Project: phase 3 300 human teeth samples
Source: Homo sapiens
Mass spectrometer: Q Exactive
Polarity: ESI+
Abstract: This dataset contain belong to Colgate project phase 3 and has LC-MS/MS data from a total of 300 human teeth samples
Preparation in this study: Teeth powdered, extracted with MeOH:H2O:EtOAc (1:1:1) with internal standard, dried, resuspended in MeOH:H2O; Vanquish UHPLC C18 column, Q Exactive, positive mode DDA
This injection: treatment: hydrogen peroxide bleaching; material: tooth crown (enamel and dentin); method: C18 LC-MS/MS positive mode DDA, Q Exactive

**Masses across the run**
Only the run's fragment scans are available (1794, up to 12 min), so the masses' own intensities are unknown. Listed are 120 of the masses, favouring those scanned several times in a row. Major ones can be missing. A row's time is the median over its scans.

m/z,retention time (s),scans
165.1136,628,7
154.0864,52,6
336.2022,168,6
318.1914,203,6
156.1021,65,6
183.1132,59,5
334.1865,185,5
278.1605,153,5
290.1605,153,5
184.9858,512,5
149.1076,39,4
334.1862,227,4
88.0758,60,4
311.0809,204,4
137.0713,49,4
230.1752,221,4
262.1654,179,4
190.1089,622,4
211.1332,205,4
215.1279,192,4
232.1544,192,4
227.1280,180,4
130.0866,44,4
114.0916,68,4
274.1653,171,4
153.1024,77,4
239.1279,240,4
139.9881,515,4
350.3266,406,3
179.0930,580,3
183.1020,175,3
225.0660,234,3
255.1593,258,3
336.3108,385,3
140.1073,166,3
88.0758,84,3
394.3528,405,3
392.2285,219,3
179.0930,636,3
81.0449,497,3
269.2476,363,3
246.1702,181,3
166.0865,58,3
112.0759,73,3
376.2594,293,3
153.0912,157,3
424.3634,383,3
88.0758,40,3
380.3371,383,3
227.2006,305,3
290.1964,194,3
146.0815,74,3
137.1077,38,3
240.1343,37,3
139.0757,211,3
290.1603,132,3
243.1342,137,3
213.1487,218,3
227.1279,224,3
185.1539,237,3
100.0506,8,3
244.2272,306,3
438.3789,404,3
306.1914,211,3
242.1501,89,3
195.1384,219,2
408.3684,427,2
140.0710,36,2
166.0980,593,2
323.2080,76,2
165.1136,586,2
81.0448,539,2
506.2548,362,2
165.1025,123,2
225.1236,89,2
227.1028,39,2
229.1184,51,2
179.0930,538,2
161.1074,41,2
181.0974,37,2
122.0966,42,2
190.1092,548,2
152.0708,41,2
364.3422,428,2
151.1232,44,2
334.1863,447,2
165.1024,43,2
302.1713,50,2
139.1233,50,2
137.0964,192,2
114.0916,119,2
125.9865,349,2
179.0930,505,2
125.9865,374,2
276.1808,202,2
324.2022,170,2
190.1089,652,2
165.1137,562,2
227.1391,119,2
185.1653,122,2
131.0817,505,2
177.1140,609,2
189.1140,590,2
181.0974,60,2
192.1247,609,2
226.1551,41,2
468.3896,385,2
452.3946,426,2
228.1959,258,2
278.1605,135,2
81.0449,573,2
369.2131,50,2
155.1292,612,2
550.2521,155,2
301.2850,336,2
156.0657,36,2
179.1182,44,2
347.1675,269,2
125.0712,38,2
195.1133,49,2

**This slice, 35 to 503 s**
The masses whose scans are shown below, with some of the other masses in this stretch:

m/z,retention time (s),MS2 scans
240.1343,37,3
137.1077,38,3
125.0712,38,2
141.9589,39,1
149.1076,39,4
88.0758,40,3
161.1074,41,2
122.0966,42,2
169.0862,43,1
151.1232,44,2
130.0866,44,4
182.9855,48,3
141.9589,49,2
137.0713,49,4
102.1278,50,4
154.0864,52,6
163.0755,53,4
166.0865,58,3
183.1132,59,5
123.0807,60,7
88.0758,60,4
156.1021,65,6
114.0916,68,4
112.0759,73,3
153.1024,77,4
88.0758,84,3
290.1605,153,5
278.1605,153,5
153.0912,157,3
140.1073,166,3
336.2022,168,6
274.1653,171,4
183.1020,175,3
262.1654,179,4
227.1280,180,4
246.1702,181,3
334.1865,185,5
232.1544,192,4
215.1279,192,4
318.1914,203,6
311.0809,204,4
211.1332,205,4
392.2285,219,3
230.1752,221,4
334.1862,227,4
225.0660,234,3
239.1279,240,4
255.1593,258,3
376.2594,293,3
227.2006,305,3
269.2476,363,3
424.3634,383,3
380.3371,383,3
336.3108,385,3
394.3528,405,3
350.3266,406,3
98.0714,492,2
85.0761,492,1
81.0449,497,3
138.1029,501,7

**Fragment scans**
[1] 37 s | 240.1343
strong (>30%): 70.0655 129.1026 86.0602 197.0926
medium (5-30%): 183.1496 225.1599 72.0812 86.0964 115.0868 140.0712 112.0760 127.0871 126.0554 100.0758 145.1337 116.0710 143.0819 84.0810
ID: Ion C11H18N3O3+, likely [M+H]+ of C11H17N3O3; structure open. (p = 0.84). Class: Carboxylic acids and derivatives. This scan alone may not settle the call.
Assigned peaks: 197.0926 = C9H13N2O3+ (loss of C2H5N); 143.0819 = C6H11N2O2+ (loss of C5H7NO); 140.0712 = C7H10NO2+ (loss of C4H8N2O); 129.1026 = C6H13N2O+ (loss of C5H5NO2); 127.0871 = C6H11N2O+ (loss of C5H7NO2); 126.0554 = C6H8NO2+ (loss of C5H10N2O); 116.0710 = C5H10NO2+ (loss of C6H8N2O); 115.0868 = C5H11N2O+ (loss of C6H7NO2); 112.0760 = C6H10NO+ (loss of C5H8N2O2); 100.0758 = C5H10NO+ (loss of C6H8N2O2); 86.0964 = C5H12N+ (loss of C6H6N2O3); 86.0602 = C4H8NO+ (loss of C7H10N2O2); 84.0810 = C5H10N+ (loss of C6H8N2O3); 72.0812 = C4H10N+ (loss of C7H8N2O3); 70.0655 = C4H8N+ (loss of C7H10N2O3)

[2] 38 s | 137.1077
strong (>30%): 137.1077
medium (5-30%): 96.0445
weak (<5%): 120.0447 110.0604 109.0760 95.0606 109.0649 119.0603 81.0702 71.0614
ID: Ion formula C8H13N2+; adduct and structure open. This scan alone may not settle the call.

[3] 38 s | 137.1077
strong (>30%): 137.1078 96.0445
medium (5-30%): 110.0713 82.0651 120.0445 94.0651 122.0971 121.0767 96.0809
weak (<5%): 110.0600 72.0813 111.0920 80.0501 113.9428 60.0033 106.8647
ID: Tentative composition C8H13N2+.

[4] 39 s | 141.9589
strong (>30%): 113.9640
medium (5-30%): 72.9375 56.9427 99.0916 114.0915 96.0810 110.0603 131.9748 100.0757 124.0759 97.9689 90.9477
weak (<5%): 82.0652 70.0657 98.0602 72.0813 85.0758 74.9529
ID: Likely iron adduct ion: FeC3H4NO2+. (p = 0.97)

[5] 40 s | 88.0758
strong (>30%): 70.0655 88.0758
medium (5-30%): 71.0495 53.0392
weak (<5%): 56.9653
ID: Ion C4H10NO+, likely [M+H]+ of C4H9NO; structure open. This scan alone may not settle the call. (p = 0.89).
Possible structures for C4H9NO [M+H]+ (probability): 3-iminobutan-2-ol, CC(=N)C(C)O (0.12); 4-iminobutan-2-ol, CC(O)CC=N (0.07); 4-iminobutan-1-ol, N=CCCCO (0.05); other (0.76)
Assigned peaks: 88.0758 = C4H10NO+ precursor; 71.0495 = C4H7O+ (loss of NH3); 70.0655 = C4H8N+ (loss of H2O); 53.0392 = C4H5+ (loss of H2O + NH3)

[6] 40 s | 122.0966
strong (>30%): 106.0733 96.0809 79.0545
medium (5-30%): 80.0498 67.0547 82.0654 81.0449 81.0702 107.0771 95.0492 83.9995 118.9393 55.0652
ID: Ion C8H12N+, likely [M+H]+ of C8H11N; structure open. Much of the strong signal is not assigned to this ion.

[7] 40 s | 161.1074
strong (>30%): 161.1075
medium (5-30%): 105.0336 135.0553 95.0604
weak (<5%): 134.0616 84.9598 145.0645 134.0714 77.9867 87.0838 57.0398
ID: Ion formula C10H13N2+; adduct and structure open. This scan alone may not settle the call.

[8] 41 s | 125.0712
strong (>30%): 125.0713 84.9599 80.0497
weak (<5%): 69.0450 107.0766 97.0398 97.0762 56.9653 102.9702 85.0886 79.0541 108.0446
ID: Tentative composition C6H9N2O+.

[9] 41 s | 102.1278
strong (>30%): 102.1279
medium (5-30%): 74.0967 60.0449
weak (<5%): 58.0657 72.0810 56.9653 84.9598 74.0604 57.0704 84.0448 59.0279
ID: [M+H]+ of C6H15N, probably Triethylamine, CCN(CC)CC. (p = 0.81). Class: Organonitrogen compounds.
Possible structures for C6H15N [M+H]+ (probability): Triethylamine, CCN(CC)CC (0.81); other (0.19)
Assigned peaks: 102.1279 = C6H16N+ precursor; 74.0967 = C4H12N+ (loss of C2H4); 72.0810 = C4H10N+ (loss of C2H6); 58.0657 = C3H8N+ (loss of C3H8); 57.0704 = C4H9+ (loss of C2H7N)

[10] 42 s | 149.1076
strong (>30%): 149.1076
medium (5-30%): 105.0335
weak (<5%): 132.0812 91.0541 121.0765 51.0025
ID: Ion formula C9H13N2+; adduct and structure open.

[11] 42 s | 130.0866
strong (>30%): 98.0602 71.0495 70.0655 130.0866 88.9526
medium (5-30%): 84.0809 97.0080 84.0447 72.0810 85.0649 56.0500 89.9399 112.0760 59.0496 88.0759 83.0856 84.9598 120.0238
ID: Ion C6H12NO2+, likely [M+H]+ of C6H11NO2; structure open. (p = 0.75).
Assigned peaks: 130.0866 = C6H12NO2+ precursor; 112.0760 = C6H10NO+ (loss of H2O); 98.0602 = C5H8NO+ (loss of CH4O); 88.0759 = C4H10NO+ (loss of C2H2O); 85.0649 = C5H9O+ (loss of CH3NO); 84.0809 = C5H10N+ (loss of CH2O2); 84.0447 = C4H6NO+ (loss of C2H6O); 72.0810 = C4H10N+ (loss of C2H2O2); 71.0495 = C4H7O+ (loss of C2H5NO); 70.0655 = C4H8N+ (loss of C2H4O2); 59.0496 = C3H7O+ (loss of C3H5NO); 56.0500 = C3H6N+ (loss of C3H6O2)

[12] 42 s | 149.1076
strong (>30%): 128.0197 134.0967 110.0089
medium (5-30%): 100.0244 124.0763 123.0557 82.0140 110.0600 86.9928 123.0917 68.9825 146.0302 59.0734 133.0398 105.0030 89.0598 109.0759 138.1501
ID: Ion formula C9H13N2+; adduct and structure open. This scan alone may not settle the call. Much of the strong signal is not assigned to this ion.

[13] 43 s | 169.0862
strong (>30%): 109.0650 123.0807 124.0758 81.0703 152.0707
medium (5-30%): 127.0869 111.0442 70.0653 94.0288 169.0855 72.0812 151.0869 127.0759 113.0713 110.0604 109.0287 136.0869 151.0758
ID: Neutral losses: C2H2O to 127.0759, CH2O2 to 123.0807, C2H4O2 to 109.0650. Small ions: 151.0758 C9H11O2+, 136.0869 C7H10N3+, 127.0869 C6H11N2O+, 127.0759 C7H11O2+, 124.0758 C7H10NO+, 123.0807 C8H11O+, 113.0713 C5H9N2O+, 111.0442 C6H7O2+, 110.0604 C6H8NO+, 109.0650 C7H9O+, 109.0287 C6H5O2+, 94.0288 C5H4NO+, 81.0703 C6H9+.

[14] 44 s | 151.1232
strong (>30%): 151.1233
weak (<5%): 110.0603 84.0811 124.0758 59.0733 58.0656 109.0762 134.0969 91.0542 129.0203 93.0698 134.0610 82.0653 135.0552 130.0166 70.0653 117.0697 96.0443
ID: Ion formula C9H15N2+; adduct and structure open. (p = 0.99).
Possible structures for C9H15N2 [M]+ (probability): trimethyl(pyridin-2-ylmethyl)azanium, C[N+](C)(C)Cc1ccccn1 (0.14); other (0.86)
Assigned peaks: 151.1233 = C9H15N2+ precursor; 134.0969 = C9H12N+ (loss of NH3); 109.0762 = C6H9N2+ (loss of C3H6); 93.0698 = C7H9+ (loss of C2H6N2); 91.0542 = C7H7+ (loss of C2H8N2); 84.0811 = C5H10N+ (loss of C4H5N); 82.0653 = C5H8N+ (loss of C4H7N); 70.0653 = C4H8N+ (loss of C5H7N); 58.0656 = C3H8N+ (loss of C6H7N)

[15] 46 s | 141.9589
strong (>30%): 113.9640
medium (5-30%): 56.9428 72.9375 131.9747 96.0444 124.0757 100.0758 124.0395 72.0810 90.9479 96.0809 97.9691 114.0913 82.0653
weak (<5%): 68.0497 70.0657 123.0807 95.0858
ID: Likely inorganic or metal-containing ion. (p = 0.80)

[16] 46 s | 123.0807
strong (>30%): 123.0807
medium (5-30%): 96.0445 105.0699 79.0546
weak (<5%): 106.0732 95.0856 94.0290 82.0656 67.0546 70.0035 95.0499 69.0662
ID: Ion C8H11O+, likely [M+H]+ of C8H10O; structure open.

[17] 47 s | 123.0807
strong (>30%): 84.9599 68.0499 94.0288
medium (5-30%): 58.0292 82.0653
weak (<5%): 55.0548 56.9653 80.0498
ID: Ion formula C8H11O+; adduct and structure open. This scan alone may not settle the call. Much of the strong signal is not assigned to this ion.

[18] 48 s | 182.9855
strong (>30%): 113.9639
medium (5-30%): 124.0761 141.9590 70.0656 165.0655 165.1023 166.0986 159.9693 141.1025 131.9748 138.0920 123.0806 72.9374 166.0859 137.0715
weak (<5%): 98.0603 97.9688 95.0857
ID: Likely iron adduct ion: FeC5H7N2O2+. (p = 0.70)

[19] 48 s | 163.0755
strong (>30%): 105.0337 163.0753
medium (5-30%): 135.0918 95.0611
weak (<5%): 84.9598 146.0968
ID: Ion C10H11O2+, likely [M+H]+ of C10H10O2; structure open. This scan alone may not settle the call. (p = 0.85).
Possible structures for C10H10O2 [M+H]+ (probability): Allyl benzoate, C=CCOC(=O)c1ccccc1 (0.22); Benzoylacetone, CC(=O)CC(=O)c1ccccc1 (0.06); 1-(7-methoxycyclohepta-1,3,4,6-tetraen-1-yl)ethanone, COC1=CC=C=CC=C1C(C)=O (0.04); other (0.68)
Assigned peaks: 163.0753 = C10H11O2+ precursor; 105.0337 = C7H5O+ (loss of C3H6O)

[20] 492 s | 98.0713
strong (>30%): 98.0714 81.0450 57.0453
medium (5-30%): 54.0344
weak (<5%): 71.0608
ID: Ion formula C4H8N3+; adduct and structure open. (p = 1.00).
Assigned peaks: 98.0714 = C4H8N3+ precursor; 81.0450 = C4H5N2+ (loss of NH3); 57.0453 = C2H5N2+ (loss of C2H3N); 54.0344 = C3H4N+ (loss of CH4N2)

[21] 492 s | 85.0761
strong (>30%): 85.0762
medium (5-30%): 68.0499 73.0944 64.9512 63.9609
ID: Ion C4H9N2+, likely [M+H]+ of C4H8N2; structure open. (p = 0.90).
Possible structures for C4H8N2 [M+H]+ (probability): 4-aminobutanenitrile, N#CCCCN (0.06); 3-methylidenecyclopropane-1,2-diamine, C=C1C(N)C1N (0.04); other (0.90)
Assigned peaks: 85.0762 = C4H9N2+ precursor; 68.0499 = C4H6N+ (loss of NH3)

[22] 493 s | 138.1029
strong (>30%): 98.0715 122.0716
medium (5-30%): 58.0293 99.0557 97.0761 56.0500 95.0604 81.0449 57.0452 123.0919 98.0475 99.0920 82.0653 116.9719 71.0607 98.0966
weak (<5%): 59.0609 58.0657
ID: Ion formula C7H12N3+; adduct and structure open. (p = 0.99).
Assigned peaks: 122.0716 = C6H8N3+ (loss of CH4); 99.0920 = C5H11N2+ (loss of C2HN); 98.0966 = C6H12N+ (loss of CN2); 98.0715 = C4H8N3+ (loss of C3H4); 97.0761 = C5H9N2+ (loss of C2H3N); 95.0604 = C5H7N2+ (loss of C2H5N); 82.0653 = C5H8N+ (loss of C2H4N2); 81.0449 = C4H5N2+ (loss of C3H7N); 71.0607 = C3H7N2+ (loss of C4H5N); 59.0609 = C2H7N2+ (loss of C5H5N); 57.0452 = C2H5N2+ (loss of C5H7N); 56.0500 = C3H6N+ (loss of C4H6N2)

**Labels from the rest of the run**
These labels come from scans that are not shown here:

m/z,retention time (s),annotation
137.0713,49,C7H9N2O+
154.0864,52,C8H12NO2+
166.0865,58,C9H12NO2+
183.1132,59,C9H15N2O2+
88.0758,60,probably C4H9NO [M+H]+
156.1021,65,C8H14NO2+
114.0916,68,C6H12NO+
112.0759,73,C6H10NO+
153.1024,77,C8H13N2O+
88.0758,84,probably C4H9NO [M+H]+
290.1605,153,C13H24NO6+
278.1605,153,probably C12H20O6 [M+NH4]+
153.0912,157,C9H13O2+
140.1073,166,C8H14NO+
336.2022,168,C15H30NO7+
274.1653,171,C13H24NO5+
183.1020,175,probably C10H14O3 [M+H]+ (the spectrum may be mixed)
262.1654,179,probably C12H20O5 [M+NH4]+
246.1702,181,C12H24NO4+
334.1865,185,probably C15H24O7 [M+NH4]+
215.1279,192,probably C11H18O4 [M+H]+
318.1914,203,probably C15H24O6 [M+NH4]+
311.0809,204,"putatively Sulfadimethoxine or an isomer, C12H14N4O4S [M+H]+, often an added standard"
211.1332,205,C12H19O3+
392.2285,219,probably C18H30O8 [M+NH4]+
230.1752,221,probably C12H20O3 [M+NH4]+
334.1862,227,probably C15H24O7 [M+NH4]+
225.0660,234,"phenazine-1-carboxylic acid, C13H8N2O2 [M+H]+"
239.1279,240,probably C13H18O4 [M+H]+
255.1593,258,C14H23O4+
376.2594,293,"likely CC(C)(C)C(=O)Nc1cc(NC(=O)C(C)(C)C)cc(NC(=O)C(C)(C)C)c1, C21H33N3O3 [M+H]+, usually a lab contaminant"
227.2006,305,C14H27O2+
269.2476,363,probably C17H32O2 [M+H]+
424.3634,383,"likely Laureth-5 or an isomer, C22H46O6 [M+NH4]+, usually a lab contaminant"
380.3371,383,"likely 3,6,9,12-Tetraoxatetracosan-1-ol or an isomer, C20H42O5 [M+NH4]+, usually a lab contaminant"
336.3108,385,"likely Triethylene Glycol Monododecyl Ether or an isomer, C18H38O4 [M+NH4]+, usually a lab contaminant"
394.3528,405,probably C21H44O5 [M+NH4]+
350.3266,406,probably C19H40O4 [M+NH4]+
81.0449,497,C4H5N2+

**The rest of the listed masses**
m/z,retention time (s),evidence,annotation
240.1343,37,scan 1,probably C11H17N3O3 [M+H]+
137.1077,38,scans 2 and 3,probably C8H13N2+
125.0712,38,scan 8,tentatively C6H9N2O+
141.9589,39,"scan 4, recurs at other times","probably an iron adduct ion (perhaps background, or a peak's tail)"
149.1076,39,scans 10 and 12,probably C9H13N2+
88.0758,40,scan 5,probably C4H9NO [M+H]+
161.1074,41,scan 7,probably C10H13N2+
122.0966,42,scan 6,probably C8H11N [M+H]+ (the spectrum may be mixed)
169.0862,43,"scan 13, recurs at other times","no label (perhaps background, or a peak's tail)"
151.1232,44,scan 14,C9H15N2+
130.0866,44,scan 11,probably C6H11NO2 [M+H]+
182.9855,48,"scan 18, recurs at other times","probably an iron adduct ion (perhaps background, or a peak's tail)"
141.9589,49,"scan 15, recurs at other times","probably an inorganic or metal-containing ion (perhaps background, or a peak's tail)"
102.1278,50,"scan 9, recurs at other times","likely Triethylamine, C6H15N [M+H]+, usually a lab contaminant (perhaps background, or a peak's tail)"
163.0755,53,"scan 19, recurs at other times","probably C10H10O2 [M+H]+ (perhaps background, or a peak's tail)"
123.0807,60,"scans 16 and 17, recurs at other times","probably C8H10O [M+H]+ (perhaps background, or a peak's tail)"
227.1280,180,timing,probably [M+H-H2O]+ of the molecule that gives 262.1654 (C12H20O5)
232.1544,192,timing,probably [M+NH4]+ of the molecule that gives 215.1279 (C11H18O4)
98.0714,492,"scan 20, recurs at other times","C4H8N3+ (perhaps background, or a peak's tail)"
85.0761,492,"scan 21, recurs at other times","probably C4H8N2 [M+H]+ (perhaps background, or a peak's tail)"
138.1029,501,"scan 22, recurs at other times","C7H12N3+ (perhaps background, or a peak's tail)"

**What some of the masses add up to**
- At 179 s, 2 masses probably come from one molecule, C12H20O5: 262.1654 [M+NH4]+ and 227.1280 [M+H-H2O]+.
- At 192 s, 2 masses probably come from one molecule, C11H18O4: 215.1279 [M+H]+ and 232.1544 [M+NH4]+.